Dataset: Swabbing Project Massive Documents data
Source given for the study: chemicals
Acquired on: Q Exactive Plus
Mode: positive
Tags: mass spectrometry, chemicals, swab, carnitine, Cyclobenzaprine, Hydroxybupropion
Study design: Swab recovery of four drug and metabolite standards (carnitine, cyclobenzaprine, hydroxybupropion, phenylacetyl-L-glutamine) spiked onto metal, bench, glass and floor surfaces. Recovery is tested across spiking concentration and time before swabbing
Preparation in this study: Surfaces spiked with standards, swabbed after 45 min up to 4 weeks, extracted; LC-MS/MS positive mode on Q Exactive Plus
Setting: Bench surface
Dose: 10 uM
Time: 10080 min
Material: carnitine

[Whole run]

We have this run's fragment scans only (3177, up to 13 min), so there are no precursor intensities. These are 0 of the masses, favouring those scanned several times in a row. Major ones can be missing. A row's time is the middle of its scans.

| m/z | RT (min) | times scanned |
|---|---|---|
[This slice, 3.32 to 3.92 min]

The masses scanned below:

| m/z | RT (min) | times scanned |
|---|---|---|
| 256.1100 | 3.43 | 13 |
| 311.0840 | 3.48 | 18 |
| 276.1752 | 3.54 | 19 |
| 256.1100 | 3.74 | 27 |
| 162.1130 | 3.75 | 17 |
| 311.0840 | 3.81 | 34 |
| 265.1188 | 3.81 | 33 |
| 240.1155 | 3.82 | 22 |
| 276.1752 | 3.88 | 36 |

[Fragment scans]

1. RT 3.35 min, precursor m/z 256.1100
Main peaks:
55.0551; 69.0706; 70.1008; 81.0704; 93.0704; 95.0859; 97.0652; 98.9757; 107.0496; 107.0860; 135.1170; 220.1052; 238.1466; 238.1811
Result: Ion C13H19ClNO2+, likely [M+H]+ of C13H18ClNO2; structure open. A better scan would help confirm this. Confidence 0.75.
Peaks:
- 55.0551 C4H7+
- 69.0706 C5H9+
- 81.0704 C6H9+
- 93.0704 C7H9+
- 95.0859 C7H11+
- 97.0652 C6H9O+
- 107.0496 C7H7O+
- 107.0860 C8H11+
- 135.1170 C10H15+
Structure candidates for C13H18ClNO2 [M+H]+, most likely first:
- hydroxybupropion, CC(NC(C)(C)CO)C(=O)c1cccc(Cl)c1 (10%)
- Radafaxine, CC1NC(C)(C)COC1(O)c1cccc(Cl)c1 (9%)
- none of these (81%)

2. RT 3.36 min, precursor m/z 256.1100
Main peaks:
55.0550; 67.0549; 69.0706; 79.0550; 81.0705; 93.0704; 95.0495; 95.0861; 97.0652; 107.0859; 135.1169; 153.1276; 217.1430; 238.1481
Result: Ion C13H19ClNO2+, likely [M+H]+ of C13H18ClNO2; structure open. A better scan would help confirm this. Confidence 0.71.
Peaks:
- 55.0550 C4H7+
- 67.0549 C5H7+
- 69.0706 C5H9+
- 79.0550 C6H7+
- 81.0705 C6H9+
- 93.0704 C7H9+
- 95.0495 C6H7O+
- 95.0861 C7H11+
- 97.0652 C6H9O+
- 107.0859 C8H11+
- 135.1169 C10H15+
- 153.1276 C10H17O+
Structure candidates for C13H18ClNO2 [M+H]+, most likely first:
- hydroxybupropion, CC(NC(C)(C)CO)C(=O)c1cccc(Cl)c1 (9%)
- Radafaxine, CC1NC(C)(C)COC1(O)c1cccc(Cl)c1 (8%)
- none of these (83%)

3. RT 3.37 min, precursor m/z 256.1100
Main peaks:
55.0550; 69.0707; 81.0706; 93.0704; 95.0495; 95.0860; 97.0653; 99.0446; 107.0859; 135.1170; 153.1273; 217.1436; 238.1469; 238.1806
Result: Best ion formula, uncertain: C13H19ClNO2+. A better scan would help confirm this. Confidence 0.69.
Peaks:
- 55.0550 C4H7+
- 69.0707 C5H9+
- 81.0706 C6H9+
- 93.0704 C7H9+
- 95.0495 C6H7O+
- 95.0860 C7H11+
- 97.0653 C6H9O+
- 99.0446 C5H7O2+
- 107.0859 C8H11+
- 135.1170 C10H15+
- 153.1273 C10H17O+
Structure candidates for C13H18ClNO2 [M+H]+, most likely first:
- hydroxybupropion, CC(NC(C)(C)CO)C(=O)c1cccc(Cl)c1 (9%)
- Radafaxine, CC1NC(C)(C)COC1(O)c1cccc(Cl)c1 (8%)
- none of these (83%)

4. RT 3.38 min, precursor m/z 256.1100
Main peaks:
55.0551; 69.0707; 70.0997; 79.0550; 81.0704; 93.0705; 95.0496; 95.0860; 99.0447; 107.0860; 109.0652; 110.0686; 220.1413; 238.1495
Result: Best ion formula, uncertain: C13H19ClNO2+. A better scan would help confirm this. Confidence 0.76.
Peaks:
- 55.0551 C4H7+
- 69.0707 C5H9+
- 79.0550 C6H7+
- 81.0704 C6H9+
- 93.0705 C7H9+
- 95.0496 C6H7O+
- 95.0860 C7H11+
- 99.0447 C5H7O2+
- 107.0860 C8H11+
- 109.0652 C7H9O+

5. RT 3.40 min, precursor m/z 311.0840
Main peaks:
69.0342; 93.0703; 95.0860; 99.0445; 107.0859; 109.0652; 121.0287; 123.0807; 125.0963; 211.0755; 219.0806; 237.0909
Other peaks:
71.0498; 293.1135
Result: Low-mass fragments fit 107.0859 C8H11+, 95.0860 C7H11+, 93.0703 C7H9+, 71.0498 C4H7O+, 69.0342 C4H5O+. Candidate ion formulas, none certain: C18H16O3P+ 0.42; C19H16ClO2+ 0.40.

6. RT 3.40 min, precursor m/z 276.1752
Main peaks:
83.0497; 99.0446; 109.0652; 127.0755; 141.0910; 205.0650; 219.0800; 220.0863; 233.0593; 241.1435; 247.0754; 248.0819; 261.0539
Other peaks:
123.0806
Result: Best ion formula, uncertain: C20H22N+. This spectrum alone may not be enough to confirm it. Some main peaks are unassigned, so the spectrum may be mixed.

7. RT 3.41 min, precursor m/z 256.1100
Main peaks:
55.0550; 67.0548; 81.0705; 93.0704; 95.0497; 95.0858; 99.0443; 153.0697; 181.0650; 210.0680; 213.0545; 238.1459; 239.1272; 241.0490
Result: Ion C13H19ClNO2+, likely [M+H]+ of C13H18ClNO2; structure open. A better scan would help confirm this. Confidence 0.75.
Peaks:
- 55.0550 C4H7+
- 67.0548 C5H7+
- 81.0705 C6H9+
- 93.0704 C7H9+
- 95.0497 C6H7O+
- 95.0858 C7H11+
- 99.0443 C5H7O2+
- 181.0650 C10H12ClN+•
- 210.0680 C11H13ClNO+ (C2H6O lost)
- 213.0545 C10H12ClNO2+•
Structure candidates for C13H18ClNO2 [M+H]+, most likely first:
- hydroxybupropion, CC(NC(C)(C)CO)C(=O)c1cccc(Cl)c1 (10%)
- Radafaxine, CC1NC(C)(C)COC1(O)c1cccc(Cl)c1 (9%)
- none of these (81%)

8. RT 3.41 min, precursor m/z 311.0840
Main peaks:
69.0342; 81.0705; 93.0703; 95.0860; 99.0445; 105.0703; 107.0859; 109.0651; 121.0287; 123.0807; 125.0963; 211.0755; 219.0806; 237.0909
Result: Low-mass fragments fit 107.0859 C8H11+, 105.0703 C8H9+, 95.0860 C7H11+, 93.0703 C7H9+, 81.0705 C6H9+, 69.0342 C4H5O+. Candidate ion formulas, none certain: C18H16O3P+ 0.46; C19H16ClO2+ 0.42.

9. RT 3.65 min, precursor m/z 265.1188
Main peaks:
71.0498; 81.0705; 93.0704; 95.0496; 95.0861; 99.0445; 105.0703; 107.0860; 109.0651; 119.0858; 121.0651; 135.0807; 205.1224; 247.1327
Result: Ion formula C13H17N2O4+; adduct and structure open. Confidence 0.98. Likely class: Carboxylic acids and derivatives. A better scan would help confirm this.
Peaks:
- 71.0498 C4H7O+
- 81.0705 C6H9+
- 93.0704 C7H9+
- 95.0496 C6H7O+
- 95.0861 C7H11+
- 99.0445 C5H7O2+
- 105.0703 C8H9+
- 107.0860 C8H11+
- 109.0651 C7H9O+
- 119.0858 C9H11+
- 121.0651 C8H9O+
- 135.0807 C9H11O+

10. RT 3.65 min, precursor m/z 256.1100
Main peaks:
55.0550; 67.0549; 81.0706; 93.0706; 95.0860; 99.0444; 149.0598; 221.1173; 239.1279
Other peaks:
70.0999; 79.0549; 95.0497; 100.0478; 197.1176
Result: Low-mass fragments fit 95.0860 C7H11+, 93.0706 C7H9+, 81.0706 C6H9+, 79.0549 C6H7+, 67.0549 C5H7+, 55.0550 C4H7+.

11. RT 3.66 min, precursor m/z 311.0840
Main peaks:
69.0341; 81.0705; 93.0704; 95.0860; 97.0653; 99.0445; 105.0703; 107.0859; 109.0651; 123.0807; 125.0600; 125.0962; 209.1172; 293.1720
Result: Likely Sulfadimethoxine, COc1cc(NS(=O)(=O)c2ccc(N)cc2)nc(OC)n1 or a close isomer (C12H14N4O4S, [M+H]+). A better scan would help confirm this. Confidence 0.80.
Peaks:
- 69.0341 C4H5O+
- 81.0705 C6H9+
- 93.0704 C7H9+
- 95.0860 C7H11+
- 97.0653 C6H9O+
- 99.0445 C5H7O2+
- 105.0703 C8H9+
- 107.0859 C8H11+
- 109.0651 C7H9O+
- 125.0600 C7H9O2+
- 125.0962 C8H13O+
- 209.1172 C10H15N3O2+•
Structure candidates for C12H14N4O4S [M+H]+, most likely first:
- Sulfadimethoxine, COc1cc(NS(=O)(=O)c2ccc(N)cc2)nc(OC)n1 (35%)
- Sulfadoxine, COc1ncnc(NS(=O)(=O)c2ccc(N)cc2)c1OC (7%)
- sulphamoprine, COc1cc(OC)nc(NS(=O)(=O)c2ccc(N)cc2)n1 (5%)
- none of these (53%)

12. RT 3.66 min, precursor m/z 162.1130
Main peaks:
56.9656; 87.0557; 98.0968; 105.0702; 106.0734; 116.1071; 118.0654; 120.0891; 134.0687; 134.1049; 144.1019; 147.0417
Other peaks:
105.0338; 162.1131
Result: Ion formula C7H16NO3+; adduct and structure open.

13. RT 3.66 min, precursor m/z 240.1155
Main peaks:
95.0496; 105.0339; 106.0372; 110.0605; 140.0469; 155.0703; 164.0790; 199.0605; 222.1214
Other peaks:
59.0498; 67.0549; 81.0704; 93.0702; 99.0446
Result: Low-mass fragments fit 93.0702 C7H9+, 81.0704 C6H9+, 67.0549 C5H7+, 59.0498 C3H7O+.

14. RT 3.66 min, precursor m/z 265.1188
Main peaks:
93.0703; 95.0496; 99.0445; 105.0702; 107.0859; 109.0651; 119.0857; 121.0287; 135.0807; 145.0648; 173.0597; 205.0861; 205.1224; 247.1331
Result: Ion formula C13H17N2O4+; adduct and structure open. Confidence 0.98. Likely class: Carboxylic acids and derivatives. A better scan would help confirm this.
Peaks:
- 93.0703 C7H9+
- 95.0496 C6H7O+
- 99.0445 C5H7O2+
- 105.0702 C8H9+
- 107.0859 C8H11+
- 109.0651 C7H9O+
- 119.0857 C9H11+
- 121.0287 C7H5O2+
- 135.0807 C9H11O+
- 145.0648 C10H9O+
- 173.0597 C11H9O2+ (C2H8N2O2 lost)
- 205.0861 C12H13O3+ (CH4N2O lost)

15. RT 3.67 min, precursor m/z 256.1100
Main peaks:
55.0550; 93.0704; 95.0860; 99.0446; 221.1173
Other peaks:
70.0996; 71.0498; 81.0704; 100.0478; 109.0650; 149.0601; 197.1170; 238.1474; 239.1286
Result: Best ion formula, uncertain: C13H19ClNO2+. This spectrum alone may not be enough to confirm it. Confidence 0.56.
Peaks:
- 55.0550 C4H7+
- 71.0498 C4H7O+
- 81.0704 C6H9+
- 93.0704 C7H9+
- 95.0860 C7H11+
- 99.0446 C5H7O2+
- 109.0650 C7H9O+
- 149.0601 C9H9O2+
Structure candidates for C13H18ClNO2 [M+H]+, most likely first:
- Radafaxine, CC1NC(C)(C)COC1(O)c1cccc(Cl)c1 (14%)
- hydroxybupropion, CC(NC(C)(C)CO)C(=O)c1cccc(Cl)c1 (3%)
- none of these (83%)

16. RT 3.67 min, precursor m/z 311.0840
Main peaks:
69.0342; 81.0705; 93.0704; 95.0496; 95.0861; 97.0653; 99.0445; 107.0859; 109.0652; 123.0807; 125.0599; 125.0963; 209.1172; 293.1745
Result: Likely Sulfadimethoxine, COc1cc(NS(=O)(=O)c2ccc(N)cc2)nc(OC)n1 or a close isomer (C12H14N4O4S, [M+H]+). A better scan would help confirm this. Confidence 0.78.
Peaks:
- 69.0342 C4H5O+
- 81.0705 C6H9+
- 93.0704 C7H9+
- 95.0496 C6H7O+
- 95.0861 C7H11+
- 97.0653 C6H9O+
- 99.0445 C5H7O2+
- 107.0859 C8H11+
- 109.0652 C7H9O+
- 125.0599 C7H9O2+
- 125.0963 C8H13O+
- 209.1172 C10H15N3O2+•
Structure candidates for C12H14N4O4S [M+H]+, most likely first:
- Sulfadimethoxine, COc1cc(NS(=O)(=O)c2ccc(N)cc2)nc(OC)n1 (35%)
- Sulfadoxine, COc1ncnc(NS(=O)(=O)c2ccc(N)cc2)c1OC (7%)
- sulphamoprine, COc1cc(OC)nc(NS(=O)(=O)c2ccc(N)cc2)n1 (5%)
- none of these (53%)

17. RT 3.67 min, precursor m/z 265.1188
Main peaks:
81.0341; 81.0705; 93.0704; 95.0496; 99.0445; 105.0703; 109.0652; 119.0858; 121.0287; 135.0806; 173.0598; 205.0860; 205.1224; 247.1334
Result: Ion formula C13H17N2O4+; adduct and structure open. Confidence 0.98. Likely class: Carboxylic acids and derivatives. A better scan would help confirm this.
Peaks:
- 81.0341 C5H5O+
- 81.0705 C6H9+
- 93.0704 C7H9+
- 95.0496 C6H7O+
- 99.0445 C5H7O2+
- 105.0703 C8H9+
- 109.0652 C7H9O+
- 119.0858 C9H11+
- 121.0287 C7H5O2+
- 135.0806 C9H11O+
- 173.0598 C11H9O2+ (C2H8N2O2 lost)
- 205.0860 C12H13O3+ (CH4N2O lost)

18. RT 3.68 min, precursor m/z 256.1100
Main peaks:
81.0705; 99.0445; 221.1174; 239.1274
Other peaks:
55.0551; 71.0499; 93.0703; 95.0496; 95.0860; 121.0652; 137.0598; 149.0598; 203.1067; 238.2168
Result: Low-mass fragments fit 95.0860 C7H11+, 93.0703 C7H9+, 81.0705 C6H9+, 71.0499 C4H7O+, 55.0551 C4H7+.

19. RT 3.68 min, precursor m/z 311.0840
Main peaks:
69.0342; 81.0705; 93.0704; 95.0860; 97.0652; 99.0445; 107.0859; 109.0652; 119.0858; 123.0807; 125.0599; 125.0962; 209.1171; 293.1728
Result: Likely Sulfadimethoxine, COc1cc(NS(=O)(=O)c2ccc(N)cc2)nc(OC)n1 or a close isomer (C12H14N4O4S, [M+H]+). A better scan would help confirm this. Confidence 0.79.
Peaks:
- 69.0342 C4H5O+
- 81.0705 C6H9+
- 93.0704 C7H9+
- 95.0860 C7H11+
- 97.0652 C6H9O+
- 99.0445 C5H7O2+
- 107.0859 C8H11+
- 109.0652 C7H9O+
- 119.0858 C9H11+
- 125.0599 C7H9O2+
- 125.0962 C8H13O+
- 209.1171 C10H15N3O2+•
Structure candidates for C12H14N4O4S [M+H]+, most likely first:
- Sulfadimethoxine, COc1cc(NS(=O)(=O)c2ccc(N)cc2)nc(OC)n1 (35%)
- Sulfadoxine, COc1ncnc(NS(=O)(=O)c2ccc(N)cc2)c1OC (7%)
- sulphamoprine, COc1cc(OC)nc(NS(=O)(=O)c2ccc(N)cc2)n1 (5%)
- none of these (53%)

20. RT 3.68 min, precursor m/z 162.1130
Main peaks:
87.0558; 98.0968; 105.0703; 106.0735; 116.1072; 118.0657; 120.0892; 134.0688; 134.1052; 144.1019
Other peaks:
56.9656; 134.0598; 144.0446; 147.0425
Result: Ion formula C7H16NO3+; adduct and structure open. Some main peaks are unassigned, so the spectrum may be mixed.

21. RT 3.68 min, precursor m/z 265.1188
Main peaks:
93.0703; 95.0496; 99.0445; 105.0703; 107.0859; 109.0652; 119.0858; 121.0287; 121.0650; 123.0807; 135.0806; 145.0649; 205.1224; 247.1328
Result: Ion formula C13H17N2O4+; adduct and structure open. Confidence 0.98. Likely class: Carboxylic acids and derivatives. A better scan would help confirm this.
Peaks:
- 93.0703 C7H9+
- 95.0496 C6H7O+
- 99.0445 C5H7O2+
- 105.0703 C8H9+
- 107.0859 C8H11+
- 109.0652 C7H9O+
- 119.0858 C9H11+
- 121.0287 C7H5O2+
- 121.0650 C8H9O+
- 135.0806 C9H11O+
- 145.0649 C10H9O+

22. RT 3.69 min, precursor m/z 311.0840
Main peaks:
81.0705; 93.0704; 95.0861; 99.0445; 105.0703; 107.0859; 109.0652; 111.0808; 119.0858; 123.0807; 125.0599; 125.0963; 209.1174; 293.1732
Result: Likely Sulfadimethoxine, COc1cc(NS(=O)(=O)c2ccc(N)cc2)nc(OC)n1 or a close isomer (C12H14N4O4S, [M+H]+). A better scan would help confirm this. Confidence 0.82.
Peaks:
- 81.0705 C6H9+
- 93.0704 C7H9+
- 95.0861 C7H11+
- 99.0445 C5H7O2+
- 105.0703 C8H9+
- 107.0859 C8H11+
- 109.0652 C7H9O+
- 111.0808 C7H11O+
- 119.0858 C9H11+
- 125.0599 C7H9O2+
- 125.0963 C8H13O+
- 209.1174 C10H15N3O2+•
Structure candidates for C12H14N4O4S [M+H]+, most likely first:
- Sulfadimethoxine, COc1cc(NS(=O)(=O)c2ccc(N)cc2)nc(OC)n1 (35%)
- Sulfadoxine, COc1ncnc(NS(=O)(=O)c2ccc(N)cc2)c1OC (7%)
- sulphamoprine, COc1cc(OC)nc(NS(=O)(=O)c2ccc(N)cc2)n1 (5%)
- none of these (53%)

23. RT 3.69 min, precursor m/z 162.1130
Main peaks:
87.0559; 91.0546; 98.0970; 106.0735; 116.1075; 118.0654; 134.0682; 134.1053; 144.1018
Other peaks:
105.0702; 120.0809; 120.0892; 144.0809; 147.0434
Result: Ion formula C7H16NO3+; adduct and structure open.

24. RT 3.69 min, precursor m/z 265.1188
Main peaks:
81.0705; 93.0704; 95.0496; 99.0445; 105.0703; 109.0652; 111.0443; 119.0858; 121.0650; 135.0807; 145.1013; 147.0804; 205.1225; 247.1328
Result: Ion formula C13H17N2O4+; adduct and structure open. Confidence 0.98. Likely class: Carboxylic acids and derivatives. A better scan would help confirm this.
Peaks:
- 81.0705 C6H9+
- 93.0704 C7H9+
- 95.0496 C6H7O+
- 99.0445 C5H7O2+
- 105.0703 C8H9+
- 109.0652 C7H9O+
- 111.0443 C6H7O2+
- 119.0858 C9H11+
- 121.0650 C8H9O+
- 135.0807 C9H11O+
- 145.1013 C11H13+
- 147.0804 C10H11O+

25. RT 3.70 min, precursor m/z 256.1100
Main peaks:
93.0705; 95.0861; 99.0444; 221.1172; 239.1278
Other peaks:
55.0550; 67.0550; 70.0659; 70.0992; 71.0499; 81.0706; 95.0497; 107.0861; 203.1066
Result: Low-mass fragments fit 107.0861 C8H11+, 95.0861 C7H11+, 95.0497 C6H7O+, 93.0705 C7H9+, 81.0706 C6H9+, 71.0499 C4H7O+, 70.0659 C4H8N+, 67.0550 C5H7+, 55.0550 C4H7+.

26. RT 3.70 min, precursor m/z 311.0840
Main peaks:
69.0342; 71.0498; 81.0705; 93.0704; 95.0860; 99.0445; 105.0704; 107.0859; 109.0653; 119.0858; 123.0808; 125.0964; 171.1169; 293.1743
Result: Likely Sulfadimethoxine, COc1cc(NS(=O)(=O)c2ccc(N)cc2)nc(OC)n1 or a close isomer (C12H14N4O4S, [M+H]+). A better scan would help confirm this. Confidence 0.82.
Peaks:
- 69.0342 C4H5O+
- 71.0498 C4H7O+
- 81.0705 C6H9+
- 93.0704 C7H9+
- 95.0860 C7H11+
- 99.0445 C5H7O2+
- 105.0704 C8H9+
- 107.0859 C8H11+
- 109.0653 C7H9O+
- 119.0858 C9H11+
- 125.0964 C8H13O+
Structure candidates for C12H14N4O4S [M+H]+, most likely first:
- Sulfadimethoxine, COc1cc(NS(=O)(=O)c2ccc(N)cc2)nc(OC)n1 (35%)
- Sulfadoxine, COc1ncnc(NS(=O)(=O)c2ccc(N)cc2)c1OC (7%)
- sulphamoprine, COc1cc(OC)nc(NS(=O)(=O)c2ccc(N)cc2)n1 (5%)
- none of these (53%)

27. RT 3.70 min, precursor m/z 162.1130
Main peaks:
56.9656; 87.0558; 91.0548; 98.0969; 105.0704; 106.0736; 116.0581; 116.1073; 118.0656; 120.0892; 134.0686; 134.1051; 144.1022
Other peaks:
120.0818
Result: Ion formula C7H16NO3+; adduct and structure open. A better scan would help confirm this.

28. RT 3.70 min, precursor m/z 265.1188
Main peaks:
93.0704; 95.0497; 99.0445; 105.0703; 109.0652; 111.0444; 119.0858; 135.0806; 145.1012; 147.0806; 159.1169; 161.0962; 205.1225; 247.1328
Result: Ion formula C13H17N2O4+; adduct and structure open. Confidence 0.98. Likely class: Carboxylic acids and derivatives. A better scan would help confirm this.
Peaks:
- 93.0704 C7H9+
- 95.0497 C6H7O+
- 99.0445 C5H7O2+
- 105.0703 C8H9+
- 109.0652 C7H9O+
- 111.0444 C6H7O2+
- 119.0858 C9H11+
- 135.0806 C9H11O+
- 145.1012 C11H13+
- 147.0806 C10H11O+
- 159.1169 C12H15+
- 161.0962 C11H13O+

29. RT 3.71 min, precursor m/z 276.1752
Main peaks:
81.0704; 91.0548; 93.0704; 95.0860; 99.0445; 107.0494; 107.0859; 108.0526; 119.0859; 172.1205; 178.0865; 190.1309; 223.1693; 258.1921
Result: Best ion formula, uncertain: C20H22N+. This spectrum alone may not be enough to confirm it. Some main peaks are unassigned, so the spectrum may be mixed.

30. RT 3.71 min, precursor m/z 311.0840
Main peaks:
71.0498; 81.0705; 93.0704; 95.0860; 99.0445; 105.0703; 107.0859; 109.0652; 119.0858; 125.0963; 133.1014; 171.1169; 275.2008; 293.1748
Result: Likely Sulfadimethoxine, COc1cc(NS(=O)(=O)c2ccc(N)cc2)nc(OC)n1 or a close isomer (C12H14N4O4S, [M+H]+). A better scan would help confirm this. Confidence 0.81.
Peaks:
- 71.0498 C4H7O+
- 81.0705 C6H9+
- 93.0704 C7H9+
- 95.0860 C7H11+
- 99.0445 C5H7O2+
- 105.0703 C8H9+
- 107.0859 C8H11+
- 109.0652 C7H9O+
- 119.0858 C9H11+
- 125.0963 C8H13O+
- 133.1014 C10H13+
Structure candidates for C12H14N4O4S [M+H]+, most likely first:
- Sulfadimethoxine, COc1cc(NS(=O)(=O)c2ccc(N)cc2)nc(OC)n1 (35%)
- Sulfadoxine, COc1ncnc(NS(=O)(=O)c2ccc(N)cc2)c1OC (7%)
- sulphamoprine, COc1cc(OC)nc(NS(=O)(=O)c2ccc(N)cc2)n1 (5%)
- none of these (53%)

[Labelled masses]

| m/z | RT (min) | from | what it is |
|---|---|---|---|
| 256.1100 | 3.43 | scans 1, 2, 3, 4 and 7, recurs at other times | probably C13H18ClNO2 [M+H]+ (perhaps background, or a peak's tail) |
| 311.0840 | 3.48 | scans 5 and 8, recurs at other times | unknown (perhaps background, or a peak's tail) |
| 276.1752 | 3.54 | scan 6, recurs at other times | tentatively C20H22N+ (the spectrum may be mixed) (perhaps background, or a peak's tail) |
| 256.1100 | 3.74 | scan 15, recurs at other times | tentatively C13H19ClNO2+ (perhaps background, or a peak's tail) |
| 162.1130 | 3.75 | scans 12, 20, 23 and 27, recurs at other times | probably C7H16NO3+ (perhaps background, or a peak's tail) |
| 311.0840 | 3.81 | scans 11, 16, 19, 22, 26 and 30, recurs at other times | likely Sulfadimethoxine or an isomer, C12H14N4O4S [M+H]+, often an added standard (perhaps background, or a peak's tail) |
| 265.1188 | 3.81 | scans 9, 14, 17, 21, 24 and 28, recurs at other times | probably C13H17N2O4+ (perhaps background, or a peak's tail) |
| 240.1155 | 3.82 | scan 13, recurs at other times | unknown (perhaps background, or a peak's tail) |
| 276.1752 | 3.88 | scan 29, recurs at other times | tentatively C20H22N+ (the spectrum may be mixed) (perhaps background, or a peak's tail) |